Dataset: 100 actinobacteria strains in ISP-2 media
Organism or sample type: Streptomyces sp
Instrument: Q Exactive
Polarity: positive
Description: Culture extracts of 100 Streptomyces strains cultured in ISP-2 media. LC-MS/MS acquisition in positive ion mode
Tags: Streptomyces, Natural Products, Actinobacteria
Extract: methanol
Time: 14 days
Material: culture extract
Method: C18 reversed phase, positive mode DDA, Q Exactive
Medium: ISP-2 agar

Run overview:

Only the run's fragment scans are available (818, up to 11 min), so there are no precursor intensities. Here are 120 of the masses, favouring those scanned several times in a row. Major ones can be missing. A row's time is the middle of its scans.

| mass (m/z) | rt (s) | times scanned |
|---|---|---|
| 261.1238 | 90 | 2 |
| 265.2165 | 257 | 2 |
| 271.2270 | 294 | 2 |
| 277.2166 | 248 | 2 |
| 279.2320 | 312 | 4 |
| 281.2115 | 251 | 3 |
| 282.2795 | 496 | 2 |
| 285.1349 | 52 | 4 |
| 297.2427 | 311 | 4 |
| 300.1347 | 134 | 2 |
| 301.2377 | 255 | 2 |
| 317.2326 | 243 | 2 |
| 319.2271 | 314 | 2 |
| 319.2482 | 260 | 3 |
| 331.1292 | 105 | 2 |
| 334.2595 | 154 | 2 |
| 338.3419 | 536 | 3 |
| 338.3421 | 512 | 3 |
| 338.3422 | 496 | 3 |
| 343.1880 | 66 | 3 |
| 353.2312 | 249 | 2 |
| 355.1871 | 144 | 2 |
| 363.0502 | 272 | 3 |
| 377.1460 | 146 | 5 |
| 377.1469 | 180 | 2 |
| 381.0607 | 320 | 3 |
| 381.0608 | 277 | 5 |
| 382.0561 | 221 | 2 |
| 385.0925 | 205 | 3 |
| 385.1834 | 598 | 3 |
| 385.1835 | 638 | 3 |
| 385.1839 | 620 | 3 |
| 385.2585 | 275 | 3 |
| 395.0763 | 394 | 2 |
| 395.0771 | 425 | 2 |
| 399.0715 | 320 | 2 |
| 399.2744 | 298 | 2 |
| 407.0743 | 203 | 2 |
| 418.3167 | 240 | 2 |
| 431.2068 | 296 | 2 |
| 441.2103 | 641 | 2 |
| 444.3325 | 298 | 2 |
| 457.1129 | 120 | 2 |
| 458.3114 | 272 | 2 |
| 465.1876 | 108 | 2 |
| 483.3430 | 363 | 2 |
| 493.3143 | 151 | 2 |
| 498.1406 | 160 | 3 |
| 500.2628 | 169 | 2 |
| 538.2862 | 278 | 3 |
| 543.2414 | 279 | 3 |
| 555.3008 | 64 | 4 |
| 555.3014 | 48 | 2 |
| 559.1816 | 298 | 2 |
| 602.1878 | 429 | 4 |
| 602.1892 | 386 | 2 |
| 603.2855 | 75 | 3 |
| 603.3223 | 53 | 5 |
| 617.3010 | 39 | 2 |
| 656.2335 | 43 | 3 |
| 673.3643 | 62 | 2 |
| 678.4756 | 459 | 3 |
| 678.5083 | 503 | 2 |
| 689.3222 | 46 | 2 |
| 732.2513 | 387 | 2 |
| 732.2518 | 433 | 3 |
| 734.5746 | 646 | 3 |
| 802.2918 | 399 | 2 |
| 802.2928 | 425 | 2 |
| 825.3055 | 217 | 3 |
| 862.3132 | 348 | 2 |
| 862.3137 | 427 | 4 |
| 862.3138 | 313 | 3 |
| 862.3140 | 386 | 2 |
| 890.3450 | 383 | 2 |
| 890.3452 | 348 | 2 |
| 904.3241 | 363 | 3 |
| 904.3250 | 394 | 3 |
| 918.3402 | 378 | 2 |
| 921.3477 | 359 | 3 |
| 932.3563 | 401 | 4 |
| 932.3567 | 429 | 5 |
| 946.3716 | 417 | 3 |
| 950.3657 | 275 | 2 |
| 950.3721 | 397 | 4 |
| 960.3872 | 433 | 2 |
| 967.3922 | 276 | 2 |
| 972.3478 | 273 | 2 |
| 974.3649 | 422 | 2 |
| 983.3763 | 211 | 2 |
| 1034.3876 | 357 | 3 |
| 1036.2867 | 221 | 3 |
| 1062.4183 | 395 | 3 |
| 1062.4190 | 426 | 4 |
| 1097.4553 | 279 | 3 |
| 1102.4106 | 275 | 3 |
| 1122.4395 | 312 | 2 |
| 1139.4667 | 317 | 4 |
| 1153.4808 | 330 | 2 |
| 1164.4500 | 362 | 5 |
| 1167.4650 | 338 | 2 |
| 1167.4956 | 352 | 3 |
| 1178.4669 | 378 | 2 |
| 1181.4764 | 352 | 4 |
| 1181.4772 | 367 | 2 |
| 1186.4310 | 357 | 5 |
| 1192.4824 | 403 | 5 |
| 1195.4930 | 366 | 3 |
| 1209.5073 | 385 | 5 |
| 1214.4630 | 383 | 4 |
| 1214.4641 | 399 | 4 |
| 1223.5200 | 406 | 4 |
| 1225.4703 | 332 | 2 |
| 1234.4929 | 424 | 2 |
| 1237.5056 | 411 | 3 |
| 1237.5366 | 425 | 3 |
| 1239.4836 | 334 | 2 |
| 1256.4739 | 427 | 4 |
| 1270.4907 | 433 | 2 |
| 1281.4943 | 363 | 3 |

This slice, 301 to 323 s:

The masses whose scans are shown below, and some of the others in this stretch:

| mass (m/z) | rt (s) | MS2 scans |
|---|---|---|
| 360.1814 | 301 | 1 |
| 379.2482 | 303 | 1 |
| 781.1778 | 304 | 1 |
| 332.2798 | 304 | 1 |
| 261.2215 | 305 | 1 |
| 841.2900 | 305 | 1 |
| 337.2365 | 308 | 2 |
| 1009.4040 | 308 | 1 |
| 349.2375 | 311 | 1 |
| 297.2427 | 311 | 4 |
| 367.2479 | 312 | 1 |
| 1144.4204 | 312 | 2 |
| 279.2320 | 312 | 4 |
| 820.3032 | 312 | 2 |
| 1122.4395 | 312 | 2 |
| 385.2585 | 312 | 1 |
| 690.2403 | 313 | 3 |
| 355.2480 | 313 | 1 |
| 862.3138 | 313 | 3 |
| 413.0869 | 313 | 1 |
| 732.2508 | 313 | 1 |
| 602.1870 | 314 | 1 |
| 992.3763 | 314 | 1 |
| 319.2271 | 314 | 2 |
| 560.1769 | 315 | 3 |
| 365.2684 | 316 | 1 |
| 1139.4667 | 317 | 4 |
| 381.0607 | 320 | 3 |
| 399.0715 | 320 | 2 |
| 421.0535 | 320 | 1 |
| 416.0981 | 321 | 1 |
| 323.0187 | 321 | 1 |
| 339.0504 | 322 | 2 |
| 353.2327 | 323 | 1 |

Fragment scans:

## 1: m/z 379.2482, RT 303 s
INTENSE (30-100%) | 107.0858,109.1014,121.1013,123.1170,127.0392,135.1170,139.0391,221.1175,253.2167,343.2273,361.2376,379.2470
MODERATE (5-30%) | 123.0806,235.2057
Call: Ion formula C22H35O5+; adduct and structure open. Estimated probability 0.99.
Fragment ions:
- 107.0858 C8H11+
- 109.1014 C8H13+
- 121.1013 C9H13+
- 123.0806 C8H11O+
- 123.1170 C9H15+
- 127.0392 C6H7O3+
- 135.1170 C10H15+
- 139.0391 C7H7O3+
- 221.1175 C13H17O3+
- 235.2057 C16H27O+
- 253.2167 C16H29O2+
- 343.2273 C22H31O3+ (loss of 2 H2O)
- 361.2376 C22H33O4+ (loss of H2O)
- 379.2470 precursor

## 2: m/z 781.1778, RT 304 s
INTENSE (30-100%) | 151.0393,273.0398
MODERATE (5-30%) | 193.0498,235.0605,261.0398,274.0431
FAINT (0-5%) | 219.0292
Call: Tentatively Strepolyketide B, Cc1cc(O)cc(O)c1C(=O)c1c(O)cc(O)cc1Cc1cc(O)c(Cc2c(O)cc(Cc3cc(O)cc(O)c3C(=O)c3c(C)cc(O)cc3O)oc2=O)c(=O)o1 (C41H32O16, [M+H]+). Estimated probability 0.65.
Structure candidates for C41H32O16 [M+H]+, most likely first:
- Strepolyketide B, Cc1cc(O)cc(O)c1C(=O)c1c(O)cc(O)cc1Cc1cc(O)c(Cc2c(O)cc(Cc3cc(O)cc(O)c3C(=O)c3c(C)cc(O)cc3O)oc2=O)c(=O)o1, p=0.65
- something else, p=0.35
Fragment ions:
- 151.0393 C8H7O3+
- 193.0498 C10H9O4+
- 219.0292 C11H7O5+
- 235.0605 C12H11O5+
- 261.0398 C13H9O6+
- 273.0398 C14H9O6+

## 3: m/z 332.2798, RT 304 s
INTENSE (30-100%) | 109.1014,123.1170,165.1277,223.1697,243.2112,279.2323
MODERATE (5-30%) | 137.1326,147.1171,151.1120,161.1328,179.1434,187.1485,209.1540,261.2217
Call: Ion formula probably C18H38NO4+. Estimated probability 0.64.
Fragment ions:
- 109.1014 C8H13+
- 123.1170 C9H15+
- 137.1326 C10H17+
- 147.1171 C11H15+
- 151.1120 C10H15O+
- 161.1328 C12H17+
- 165.1277 C11H17O+
- 179.1434 C12H19O+
- 243.2112 C18H27+
- 261.2217 C18H29O+
- 279.2323 C18H31O2+ (loss of 2 H2O + NH3)

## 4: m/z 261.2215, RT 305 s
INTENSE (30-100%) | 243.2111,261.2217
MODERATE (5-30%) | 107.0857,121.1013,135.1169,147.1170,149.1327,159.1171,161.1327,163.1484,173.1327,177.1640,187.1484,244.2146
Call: Ion formula C18H29O+; adduct and structure open. Estimated probability 1.00.
Fragment ions:
- 107.0857 C8H11+
- 121.1013 C9H13+
- 135.1169 C10H15+
- 147.1170 C11H15+
- 149.1327 C11H17+
- 159.1171 C12H15+
- 161.1327 C12H17+
- 163.1484 C12H19+ (loss of C6H10O)
- 173.1327 C13H17+ (loss of C5H12O)
- 177.1640 C13H21+ (loss of C5H8O)
- 187.1484 C14H19+ (loss of C4H10O)
- 243.2111 C18H27+ (loss of H2O)
- 261.2217 precursor

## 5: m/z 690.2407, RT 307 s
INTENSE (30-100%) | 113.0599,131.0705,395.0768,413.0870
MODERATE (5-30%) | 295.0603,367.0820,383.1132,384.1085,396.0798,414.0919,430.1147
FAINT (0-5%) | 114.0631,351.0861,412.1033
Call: Likely formula C33H39NO15 ([M+H]+, ion C33H40NO15+). Estimated probability 0.98.
Fragment ions:
- 113.0599 C6H9O2+
- 131.0705 C6H11O3+
- 295.0603 C17H11O5+
- 351.0861 C20H15O6+
- 367.0820 C20H15O7+
- 383.1132 C21H19O7+
- 384.1085 C20H18NO7+
- 395.0768 C21H15O8+
- 412.1033 C21H18NO8+
- 413.0870 C21H17O9+
- 430.1147 C21H20NO9+

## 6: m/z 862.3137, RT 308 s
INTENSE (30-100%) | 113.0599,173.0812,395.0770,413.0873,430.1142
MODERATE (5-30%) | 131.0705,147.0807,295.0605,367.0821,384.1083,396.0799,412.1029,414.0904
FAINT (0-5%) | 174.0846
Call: Ion formula C41H52NO19+; adduct and structure open. Estimated probability 0.99.
Fragment ions:
- 113.0599 C6H9O2+
- 131.0705 C6H11O3+
- 147.0807 C10H11O+
- 173.0812 C8H13O4+
- 295.0605 C17H11O5+
- 367.0821 C20H15O7+
- 384.1083 C20H18NO7+
- 395.0770 C21H15O8+
- 412.1029 C21H18NO8+
- 413.0873 C21H17O9+
- 430.1142 C21H20NO9+

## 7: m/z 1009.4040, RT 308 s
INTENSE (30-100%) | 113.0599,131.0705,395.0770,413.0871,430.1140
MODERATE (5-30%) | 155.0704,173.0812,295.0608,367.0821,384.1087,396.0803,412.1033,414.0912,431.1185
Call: By mass alone: 155.0704 C8H11O3+, 131.0705 C6H11O3+, 113.0599 C6H9O2+. No confident formula. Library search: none.

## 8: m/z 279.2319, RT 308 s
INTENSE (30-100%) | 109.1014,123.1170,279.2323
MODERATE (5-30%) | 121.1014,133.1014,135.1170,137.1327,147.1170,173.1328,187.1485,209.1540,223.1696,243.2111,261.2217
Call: Ion formula C18H31O2+; adduct and structure open. Estimated probability 1.00.
Fragment ions:
- 109.1014 C8H13+
- 121.1014 C9H13+
- 123.1170 C9H15+
- 133.1014 C10H13+
- 135.1170 C10H15+
- 137.1327 C10H17+
- 147.1170 C11H15+
- 209.1540 C13H21O2+ (loss of C5H10)
- 223.1696 C14H23O2+ (loss of C4H8)
- 243.2111 C18H27+ (loss of 2 H2O)
- 261.2217 C18H29O+ (loss of H2O)
- 279.2323 precursor

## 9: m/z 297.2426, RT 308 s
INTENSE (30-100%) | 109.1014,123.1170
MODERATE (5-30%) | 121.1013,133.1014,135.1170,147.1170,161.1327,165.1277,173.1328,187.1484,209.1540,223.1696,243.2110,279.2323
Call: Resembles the [M+H]+ spectrum of FA 18:3 (m/z 279.2319); the precursor differs by +H2O. Ion formula C18H33O3+. Treat the relationship as a lead only.
Fragment ions:
- 109.1014 C8H13+
- 121.1013 C9H13+
- 123.1170 C9H15+
- 133.1014 C10H13+
- 135.1170 C10H15+
- 147.1170 C11H15+
- 161.1327 C12H17+
- 165.1277 C11H17O+
- 209.1540 C13H21O2+ (loss of C5H12O)
- 223.1696 C14H23O2+ (loss of C4H10O)
- 243.2110 C18H27+ (loss of 3 H2O)
- 279.2323 C18H31O2+ (loss of H2O)

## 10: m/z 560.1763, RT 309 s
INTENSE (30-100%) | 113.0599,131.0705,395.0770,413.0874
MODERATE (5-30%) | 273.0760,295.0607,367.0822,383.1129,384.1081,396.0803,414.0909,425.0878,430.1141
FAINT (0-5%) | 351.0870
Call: Likely formula C27H29NO12 ([M+H]+, ion C27H30NO12+). Estimated probability 0.94.
Fragment ions:
- 113.0599 C6H9O2+
- 131.0705 C6H11O3+
- 273.0760 C15H13O5+
- 295.0607 C17H11O5+
- 351.0870 C20H15O6+
- 367.0822 C20H15O7+
- 383.1129 C21H19O7+
- 384.1081 C20H18NO7+
- 395.0770 C21H15O8+
- 413.0874 C21H17O9+
- 425.0878 C22H17O9+
- 430.1141 C21H20NO9+

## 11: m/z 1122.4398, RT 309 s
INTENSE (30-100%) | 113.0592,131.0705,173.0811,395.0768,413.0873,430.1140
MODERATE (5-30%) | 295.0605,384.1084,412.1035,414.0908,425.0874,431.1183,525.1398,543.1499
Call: By mass alone: 131.0705 C6H11O3+. No confident formula. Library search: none.

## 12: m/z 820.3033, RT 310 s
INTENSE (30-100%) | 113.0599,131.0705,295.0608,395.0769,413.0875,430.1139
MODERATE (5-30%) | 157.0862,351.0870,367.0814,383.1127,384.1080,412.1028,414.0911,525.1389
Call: Likely formula C39H49NO18 ([M+H]+, ion C39H50NO18+). Estimated probability 0.98.
Fragment ions:
- 113.0599 C6H9O2+
- 131.0705 C6H11O3+
- 157.0862 C8H13O3+
- 295.0608 C17H11O5+
- 351.0870 C20H15O6+
- 367.0814 C20H15O7+
- 383.1127 C21H19O7+
- 384.1080 C20H18NO7+
- 395.0769 C21H15O8+
- 412.1028 C21H18NO8+
- 413.0875 C21H17O9+
- 430.1139 C21H20NO9+
- 525.1389 C27H25O11+

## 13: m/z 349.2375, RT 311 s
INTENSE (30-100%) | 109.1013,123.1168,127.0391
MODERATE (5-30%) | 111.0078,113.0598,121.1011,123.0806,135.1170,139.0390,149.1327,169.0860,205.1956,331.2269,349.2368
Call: Ion formula C21H33O4+; adduct and structure open. Estimated probability 1.00.
Fragment ions:
- 109.1013 C8H13+
- 111.0078 C5H3O3+
- 113.0598 C6H9O2+
- 121.1011 C9H13+
- 123.0806 C8H11O+
- 123.1168 C9H15+
- 127.0391 C6H7O3+
- 135.1170 C10H15+
- 139.0390 C7H7O3+
- 149.1327 C11H17+
- 169.0860 C9H13O3+
- 205.1956 C15H25+
- 331.2269 C21H31O3+ (loss of H2O)
- 349.2368 precursor

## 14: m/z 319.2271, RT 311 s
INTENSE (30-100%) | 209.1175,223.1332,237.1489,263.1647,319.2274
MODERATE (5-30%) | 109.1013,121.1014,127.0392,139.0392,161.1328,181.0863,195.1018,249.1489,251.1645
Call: Ion formula C20H31O3+; adduct and structure open. Estimated probability 1.00.
Fragment ions:
- 109.1013 C8H13+
- 121.1014 C9H13+
- 127.0392 C6H7O3+
- 139.0392 C7H7O3+
- 161.1328 C12H17+
- 181.0863 C10H13O3+
- 195.1018 C11H15O3+
- 209.1175 C12H17O3+
- 223.1332 C13H19O3+ (loss of C7H12)
- 237.1489 C14H21O3+ (loss of C6H10)
- 249.1489 C15H21O3+ (loss of C5H10)
- 251.1645 C15H23O3+ (loss of C5H8)
- 263.1647 C16H23O3+ (loss of C4H8)
- 319.2274 precursor

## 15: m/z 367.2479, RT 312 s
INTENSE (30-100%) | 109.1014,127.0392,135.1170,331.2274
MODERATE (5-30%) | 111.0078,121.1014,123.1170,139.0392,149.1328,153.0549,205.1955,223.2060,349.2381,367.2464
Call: Ion formula C21H35O5+; adduct and structure open. Estimated probability 1.00.
Fragment ions:
- 109.1014 C8H13+
- 111.0078 C5H3O3+
- 121.1014 C9H13+
- 123.1170 C9H15+
- 127.0392 C6H7O3+
- 135.1170 C10H15+
- 139.0392 C7H7O3+
- 149.1328 C11H17+
- 153.0549 C8H9O3+
- 205.1955 C15H25+
- 223.2060 C15H27O+
- 331.2274 C21H31O3+ (loss of 2 H2O)
- 349.2381 C21H33O4+ (loss of H2O)
- 367.2464 precursor

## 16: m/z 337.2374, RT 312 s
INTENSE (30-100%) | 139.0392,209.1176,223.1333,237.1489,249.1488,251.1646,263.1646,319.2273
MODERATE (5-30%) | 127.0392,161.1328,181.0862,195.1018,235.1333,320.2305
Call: Ion formula C20H33O4+; adduct and structure open. Estimated probability 0.99.
Fragment ions:
- 127.0392 C6H7O3+
- 139.0392 C7H7O3+
- 161.1328 C12H17+
- 181.0862 C10H13O3+
- 195.1018 C11H15O3+
- 209.1176 C12H17O3+
- 223.1333 C13H19O3+
- 235.1333 C14H19O3+
- 237.1489 C14H21O3+
- 249.1488 C15H21O3+ (loss of C5H12O)
- 251.1646 C15H23O3+ (loss of C5H10O)
- 263.1646 C16H23O3+ (loss of C4H10O)
- 319.2273 C20H31O3+ (loss of H2O)

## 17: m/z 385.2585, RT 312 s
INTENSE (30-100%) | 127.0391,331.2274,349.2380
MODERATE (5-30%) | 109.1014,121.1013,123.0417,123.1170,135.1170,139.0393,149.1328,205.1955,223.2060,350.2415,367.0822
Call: Likely formula C21H36O6 ([M+H]+, ion C21H37O6+). Estimated probability 0.98. Class: Fatty Acyls.
Fragment ions:
- 109.1014 C8H13+
- 121.1013 C9H13+
- 123.1170 C9H15+
- 127.0391 C6H7O3+
- 135.1170 C10H15+
- 139.0393 C7H7O3+
- 149.1328 C11H17+
- 205.1955 C15H25+
- 223.2060 C15H27O+
- 331.2274 C21H31O3+ (loss of 3 H2O)
- 349.2380 C21H33O4+ (loss of 2 H2O)

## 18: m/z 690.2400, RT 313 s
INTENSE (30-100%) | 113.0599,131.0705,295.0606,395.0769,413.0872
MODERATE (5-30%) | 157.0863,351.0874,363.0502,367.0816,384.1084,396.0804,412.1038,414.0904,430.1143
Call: Likely formula C33H39NO15 ([M+H]+, ion C33H40NO15+). Estimated probability 0.99.
Fragment ions:
- 113.0599 C6H9O2+
- 131.0705 C6H11O3+
- 157.0863 C8H13O3+
- 295.0606 C17H11O5+
- 351.0874 C20H15O6+
- 363.0502 C20H11O7+
- 367.0816 C20H15O7+
- 384.1084 C20H18NO7+
- 395.0769 C21H15O8+
- 412.1038 C21H18NO8+
- 413.0872 C21H17O9+
- 430.1143 C21H20NO9+

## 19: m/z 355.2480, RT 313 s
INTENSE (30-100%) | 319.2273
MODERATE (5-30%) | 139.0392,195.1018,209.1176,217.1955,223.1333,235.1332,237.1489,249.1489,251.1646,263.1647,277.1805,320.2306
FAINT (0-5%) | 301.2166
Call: Likely formula C20H34O5 ([M+H]+, ion C20H35O5+). Estimated probability 0.83.
Fragment ions:
- 139.0392 C7H7O3+
- 195.1018 C11H15O3+
- 209.1176 C12H17O3+
- 217.1955 C16H25+
- 223.1333 C13H19O3+
- 237.1489 C14H21O3+
- 251.1646 C15H23O3+
- 277.1805 C17H25O3+
- 319.2273 C20H31O3+ (loss of 2 H2O)

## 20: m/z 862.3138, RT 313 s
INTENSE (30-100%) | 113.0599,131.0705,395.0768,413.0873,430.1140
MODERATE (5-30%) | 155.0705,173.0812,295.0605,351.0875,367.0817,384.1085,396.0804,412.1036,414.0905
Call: Ion formula C41H52NO19+; adduct and structure open. Estimated probability 0.99.
Fragment ions:
- 113.0599 C6H9O2+
- 131.0705 C6H11O3+
- 155.0705 C8H11O3+
- 173.0812 C8H13O4+
- 295.0605 C17H11O5+
- 351.0875 C20H15O6+
- 367.0817 C20H15O7+
- 384.1085 C20H18NO7+
- 395.0768 C21H15O8+
- 412.1036 C21H18NO8+
- 413.0873 C21H17O9+
- 430.1140 C21H20NO9+

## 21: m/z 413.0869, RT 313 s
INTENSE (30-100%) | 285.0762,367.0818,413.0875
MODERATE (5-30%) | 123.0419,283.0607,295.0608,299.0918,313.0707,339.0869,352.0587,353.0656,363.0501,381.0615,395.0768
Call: Likely formula C21H16O9 ([M+H]+, ion C21H17O9+). Estimated probability 0.97.
Fragment ions:
- 283.0607 C16H11O5+
- 285.0762 C16H13O5+
- 295.0608 C17H11O5+
- 299.0918 C17H15O5+
- 313.0707 C17H13O6+
- 339.0869 C19H15O6+ (loss of C2H2O3)
- 352.0587 C19H12O7+•
- 353.0656 C19H13O7+ (loss of C2H4O2)
- 363.0501 C20H11O7+
- 367.0818 C20H15O7+ (loss of CH2O2)
- 381.0615 C20H13O8+ (loss of CH4O)
- 395.0768 C21H15O8+ (loss of H2O)
- 413.0875 precursor

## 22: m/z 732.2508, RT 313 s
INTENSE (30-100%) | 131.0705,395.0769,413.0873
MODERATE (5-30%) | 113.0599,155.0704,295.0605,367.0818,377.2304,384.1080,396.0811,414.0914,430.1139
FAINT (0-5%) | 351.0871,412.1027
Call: Tentative formulas, best first: C35H42NO16+, score 0.51. If right, neutral C35H38O16, [M+NH4]+. If C35H42NO16+: fragment formulas: 430.1139 C21H20NO9+, 413.0873 C21H17O9+, 412.1027 C21H18NO8+, 395.0769 C21H15O8+, 384.1080 C20H18NO7+, 377.2304 C22H33O5+, 367.0818 C20H15O7+, 351.0871 C20H15O6+, 295.0605 C17H11O5+, 155.0704 C8H11O3+, 131.0705 C6H11O3+, 113.0599 C6H9O2+. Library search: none.

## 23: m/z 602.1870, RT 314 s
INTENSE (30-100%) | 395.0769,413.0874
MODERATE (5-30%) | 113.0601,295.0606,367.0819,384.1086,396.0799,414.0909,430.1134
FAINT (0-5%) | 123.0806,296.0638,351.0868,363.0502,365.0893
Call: Ion formula C29H32NO13+; adduct and structure open. Estimated probability 0.96.
Fragment ions:
- 113.0601 C6H9O2+
- 123.0806 C8H11O+
- 295.0606 C17H11O5+
- 351.0868 C20H15O6+
- 363.0502 C20H11O7+
- 367.0819 C20H15O7+
- 384.1086 C20H18NO7+
- 395.0769 C21H15O8+
- 413.0874 C21H17O9+
- 430.1134 C21H20NO9+

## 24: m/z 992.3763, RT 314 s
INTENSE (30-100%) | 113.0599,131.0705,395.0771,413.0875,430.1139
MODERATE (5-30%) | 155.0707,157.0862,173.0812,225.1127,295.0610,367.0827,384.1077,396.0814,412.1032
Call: By mass alone: 157.0862 C8H13O3+, 155.0707 C8H11O3+, 131.0705 C6H11O3+, 113.0599 C6H9O2+. No confident formula. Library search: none.

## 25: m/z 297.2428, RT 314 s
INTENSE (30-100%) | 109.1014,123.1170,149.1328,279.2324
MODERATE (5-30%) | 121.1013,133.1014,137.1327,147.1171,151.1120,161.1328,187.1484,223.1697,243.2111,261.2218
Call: Ion formula C18H33O3+; adduct and structure open. Estimated probability 1.00.
Fragment ions:
- 109.1014 C8H13+
- 121.1013 C9H13+
- 123.1170 C9H15+
- 133.1014 C10H13+
- 137.1327 C10H17+
- 147.1171 C11H15+
- 149.1328 C11H17+
- 151.1120 C10H15O+
- 161.1328 C12H17+
- 223.1697 C14H23O2+ (loss of C4H10O)
- 243.2111 C18H27+ (loss of 3 H2O)
- 261.2218 C18H29O+ (loss of 2 H2O)
- 279.2324 C18H31O2+ (loss of H2O)

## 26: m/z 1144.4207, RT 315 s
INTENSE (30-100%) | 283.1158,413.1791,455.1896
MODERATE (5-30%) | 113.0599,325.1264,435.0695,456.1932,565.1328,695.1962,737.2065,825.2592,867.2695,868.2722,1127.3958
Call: Precursor loses NH3 to 1127.3958. By mass alone: 113.0599 C6H9O2+. No confident formula. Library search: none.

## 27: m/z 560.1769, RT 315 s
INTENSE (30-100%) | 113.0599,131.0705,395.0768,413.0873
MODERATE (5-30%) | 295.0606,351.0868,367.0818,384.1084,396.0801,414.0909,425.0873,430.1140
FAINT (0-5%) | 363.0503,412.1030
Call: Likely formula C27H29NO12 ([M+H]+, ion C27H30NO12+). Estimated probability 0.94.
Fragment ions:
- 113.0599 C6H9O2+
- 131.0705 C6H11O3+
- 295.0606 C17H11O5+
- 351.0868 C20H15O6+
- 367.0818 C20H15O7+
- 384.1084 C20H18NO7+
- 395.0768 C21H15O8+
- 412.1030 C21H18NO8+
- 413.0873 C21H17O9+
- 425.0873 C22H17O9+
- 430.1140 C21H20NO9+

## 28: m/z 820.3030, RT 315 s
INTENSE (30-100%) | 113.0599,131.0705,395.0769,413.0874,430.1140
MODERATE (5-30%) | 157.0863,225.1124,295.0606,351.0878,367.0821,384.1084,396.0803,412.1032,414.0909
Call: Ion formula C39H50NO18+; adduct and structure open. Estimated probability 0.98.
Fragment ions:
- 113.0599 C6H9O2+
- 131.0705 C6H11O3+
- 157.0863 C8H13O3+
- 225.1124 C12H17O4+
- 295.0606 C17H11O5+
- 351.0878 C20H15O6+
- 367.0821 C20H15O7+
- 384.1084 C20H18NO7+
- 395.0769 C21H15O8+
- 412.1032 C21H18NO8+
- 413.0874 C21H17O9+
- 430.1140 C21H20NO9+

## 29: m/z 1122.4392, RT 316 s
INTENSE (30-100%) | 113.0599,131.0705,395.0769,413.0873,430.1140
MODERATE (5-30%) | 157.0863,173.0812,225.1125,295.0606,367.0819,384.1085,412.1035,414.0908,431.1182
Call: By mass alone: 157.0863 C8H13O3+, 131.0705 C6H11O3+, 113.0599 C6H9O2+. No confident formula. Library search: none.

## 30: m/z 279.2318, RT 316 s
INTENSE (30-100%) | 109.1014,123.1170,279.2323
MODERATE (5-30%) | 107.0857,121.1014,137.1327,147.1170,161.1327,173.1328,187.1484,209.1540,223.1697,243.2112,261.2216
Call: Ion formula C18H31O2+; adduct and structure open. Estimated probability 1.00.
Fragment ions:
- 107.0857 C8H11+
- 109.1014 C8H13+
- 121.1014 C9H13+
- 123.1170 C9H15+
- 137.1327 C10H17+
- 147.1170 C11H15+
- 161.1327 C12H17+
- 209.1540 C13H21O2+ (loss of C5H10)
- 223.1697 C14H23O2+ (loss of C4H8)
- 243.2112 C18H27+ (loss of 2 H2O)
- 261.2216 C18H29O+ (loss of H2O)
- 279.2323 precursor

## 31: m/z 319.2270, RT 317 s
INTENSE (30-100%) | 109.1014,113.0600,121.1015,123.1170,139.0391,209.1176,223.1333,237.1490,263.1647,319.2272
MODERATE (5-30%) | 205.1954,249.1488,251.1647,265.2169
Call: Elutes with scan 19, and the two masses fit one molecule, C20H34O5, as [M+H]+ there and [M+H-2H2O]+ here. So this ion is probably C20H31O3+.
Fragment ions:
- 109.1014 C8H13+
- 113.0600 C6H9O2+
- 121.1015 C9H13+
- 123.1170 C9H15+
- 139.0391 C7H7O3+
- 205.1954 C15H25+
- 209.1176 C12H17O3+
- 223.1333 C13H19O3+ (loss of C7H12)
- 237.1490 C14H21O3+ (loss of C6H10)
- 249.1488 C15H21O3+ (loss of C5H10)
- 251.1647 C15H23O3+ (loss of C5H8)
- 263.1647 C16H23O3+ (loss of C4H8)
- 265.2169 C17H29O2+ (loss of C3H2O)
- 319.2272 precursor

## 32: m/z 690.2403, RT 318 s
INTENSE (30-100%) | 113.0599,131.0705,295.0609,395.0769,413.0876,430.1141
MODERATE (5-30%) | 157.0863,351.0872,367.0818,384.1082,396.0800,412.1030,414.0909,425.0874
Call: Likely formula C33H39NO15 ([M+H]+, ion C33H40NO15+). Estimated probability 0.99.
Fragment ions:
- 113.0599 C6H9O2+
- 131.0705 C6H11O3+
- 157.0863 C8H13O3+
- 295.0609 C17H11O5+
- 351.0872 C20H15O6+
- 367.0818 C20H15O7+
- 384.1082 C20H18NO7+
- 395.0769 C21H15O8+
- 412.1030 C21H18NO8+
- 413.0876 C21H17O9+
- 425.0874 C22H17O9+
- 430.1141 C21H20NO9+

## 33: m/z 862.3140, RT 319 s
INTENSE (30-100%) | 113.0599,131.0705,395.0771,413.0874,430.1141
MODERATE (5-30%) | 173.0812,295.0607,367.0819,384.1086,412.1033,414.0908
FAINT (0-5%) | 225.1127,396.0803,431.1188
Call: Ion formula C41H52NO19+; adduct and structure open. Estimated probability 0.99.
Fragment ions:
- 113.0599 C6H9O2+
- 131.0705 C6H11O3+
- 173.0812 C8H13O4+
- 295.0607 C17H11O5+
- 367.0819 C20H15O7+
- 384.1086 C20H18NO7+
- 395.0771 C21H15O8+
- 412.1033 C21H18NO8+
- 413.0874 C21H17O9+
- 430.1141 C21H20NO9+

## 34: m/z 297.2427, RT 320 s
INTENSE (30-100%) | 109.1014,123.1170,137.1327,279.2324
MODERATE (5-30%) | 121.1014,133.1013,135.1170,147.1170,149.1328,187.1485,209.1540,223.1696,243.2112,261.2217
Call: Ion formula C18H33O3+; adduct and structure open. Estimated probability 1.00.
Fragment ions:
- 109.1014 C8H13+
- 121.1014 C9H13+
- 123.1170 C9H15+
- 133.1013 C10H13+
- 135.1170 C10H15+
- 137.1327 C10H17+
- 147.1170 C11H15+
- 149.1328 C11H17+
- 209.1540 C13H21O2+ (loss of C5H12O)
- 223.1696 C14H23O2+ (loss of C4H10O)
- 243.2112 C18H27+ (loss of 3 H2O)
- 261.2217 C18H29O+ (loss of 2 H2O)
- 279.2324 C18H31O2+ (loss of H2O)

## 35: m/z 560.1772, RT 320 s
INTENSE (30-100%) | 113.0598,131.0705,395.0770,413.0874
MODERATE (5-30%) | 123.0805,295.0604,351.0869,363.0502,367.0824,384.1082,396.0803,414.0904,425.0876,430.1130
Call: Likely formula C27H29NO12 ([M+H]+, ion C27H30NO12+). Estimated probability 0.94.
Fragment ions:
- 113.0598 C6H9O2+
- 123.0805 C8H11O+
- 131.0705 C6H11O3+
- 295.0604 C17H11O5+
- 351.0869 C20H15O6+
- 367.0824 C20H15O7+
- 384.1082 C20H18NO7+
- 395.0770 C21H15O8+
- 413.0874 C21H17O9+
- 425.0876 C22H17O9+
- 430.1130 C21H20NO9+

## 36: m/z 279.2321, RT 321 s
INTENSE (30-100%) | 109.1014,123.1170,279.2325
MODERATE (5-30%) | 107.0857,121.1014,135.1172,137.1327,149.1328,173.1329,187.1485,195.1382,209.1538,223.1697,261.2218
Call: Ion formula C18H31O2+; adduct and structure open. Estimated probability 1.00.
Fragment ions:
- 107.0857 C8H11+
- 109.1014 C8H13+
- 121.1014 C9H13+
- 123.1170 C9H15+
- 135.1172 C10H15+
- 137.1327 C10H17+
- 149.1328 C11H17+
- 195.1382 C12H19O2+ (loss of C6H12)
- 209.1538 C13H21O2+ (loss of C5H10)
- 223.1697 C14H23O2+ (loss of C4H8)
- 261.2218 C18H29O+ (loss of H2O)
- 279.2325 precursor

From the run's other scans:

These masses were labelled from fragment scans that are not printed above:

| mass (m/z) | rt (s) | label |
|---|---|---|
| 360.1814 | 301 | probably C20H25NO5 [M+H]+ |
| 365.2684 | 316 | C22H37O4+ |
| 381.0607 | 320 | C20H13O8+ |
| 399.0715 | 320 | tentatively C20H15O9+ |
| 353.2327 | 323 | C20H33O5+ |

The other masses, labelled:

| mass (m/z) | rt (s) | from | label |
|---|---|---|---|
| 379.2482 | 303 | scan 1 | C22H35O5+ |
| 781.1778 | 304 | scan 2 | tentatively Strepolyketide B, C41H32O16 [M+H]+ |
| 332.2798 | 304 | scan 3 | tentatively C18H38NO4+ |
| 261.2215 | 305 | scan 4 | C18H29O+ |
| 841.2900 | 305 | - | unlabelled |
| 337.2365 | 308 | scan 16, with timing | probably [M+H-H2O]+ of the molecule that gives 355.2480 (C20H34O5) |
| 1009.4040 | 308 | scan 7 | unlabelled |
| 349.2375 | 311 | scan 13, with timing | probably [M+H-2H2O]+ of the molecule that gives 385.2585 (C21H36O6) |
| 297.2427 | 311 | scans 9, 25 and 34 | C18H33O3+ |
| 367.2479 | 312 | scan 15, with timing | probably [M+H-H2O]+ of the molecule that gives 385.2585 (C21H36O6) |
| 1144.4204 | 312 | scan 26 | unlabelled |
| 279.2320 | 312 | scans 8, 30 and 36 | C18H31O2+ |
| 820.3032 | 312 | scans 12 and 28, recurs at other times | probably C39H49NO18 [M+H]+ (perhaps background, or a peak's tail) |
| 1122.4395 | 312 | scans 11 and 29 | unlabelled |
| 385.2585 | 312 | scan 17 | probably C21H36O6 [M+H]+ |
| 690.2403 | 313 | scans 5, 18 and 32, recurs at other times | probably C33H39NO15 [M+H]+ (perhaps background, or a peak's tail) |
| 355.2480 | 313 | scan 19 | probably C20H34O5 [M+H]+ |
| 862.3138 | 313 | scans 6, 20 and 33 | C41H52NO19+ |
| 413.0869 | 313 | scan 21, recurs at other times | probably C21H16O9 [M+H]+ (perhaps background, or a peak's tail) |
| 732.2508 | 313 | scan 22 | unlabelled |
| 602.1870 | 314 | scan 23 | C29H32NO13+ |
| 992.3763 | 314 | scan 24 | unlabelled |
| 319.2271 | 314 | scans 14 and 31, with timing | probably [M+H-2H2O]+ of the molecule that gives 355.2480 (C20H34O5) |
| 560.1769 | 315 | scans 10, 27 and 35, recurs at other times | probably C27H29NO12 [M+H]+ (perhaps background, or a peak's tail) |
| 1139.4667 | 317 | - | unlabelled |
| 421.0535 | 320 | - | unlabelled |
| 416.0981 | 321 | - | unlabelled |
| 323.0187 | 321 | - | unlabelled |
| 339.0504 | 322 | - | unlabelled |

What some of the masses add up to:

- At 312 s, 3 masses probably come from one molecule, C21H36O6: 385.2585 [M+H]+, 367.2479 [M+H-H2O]+ and 349.2375 [M+H-2H2O]+.
- At 313 s, 3 masses probably come from one molecule, C20H34O5: 355.2480 [M+H]+, 337.2365 [M+H-H2O]+ and 319.2271 [M+H-2H2O]+.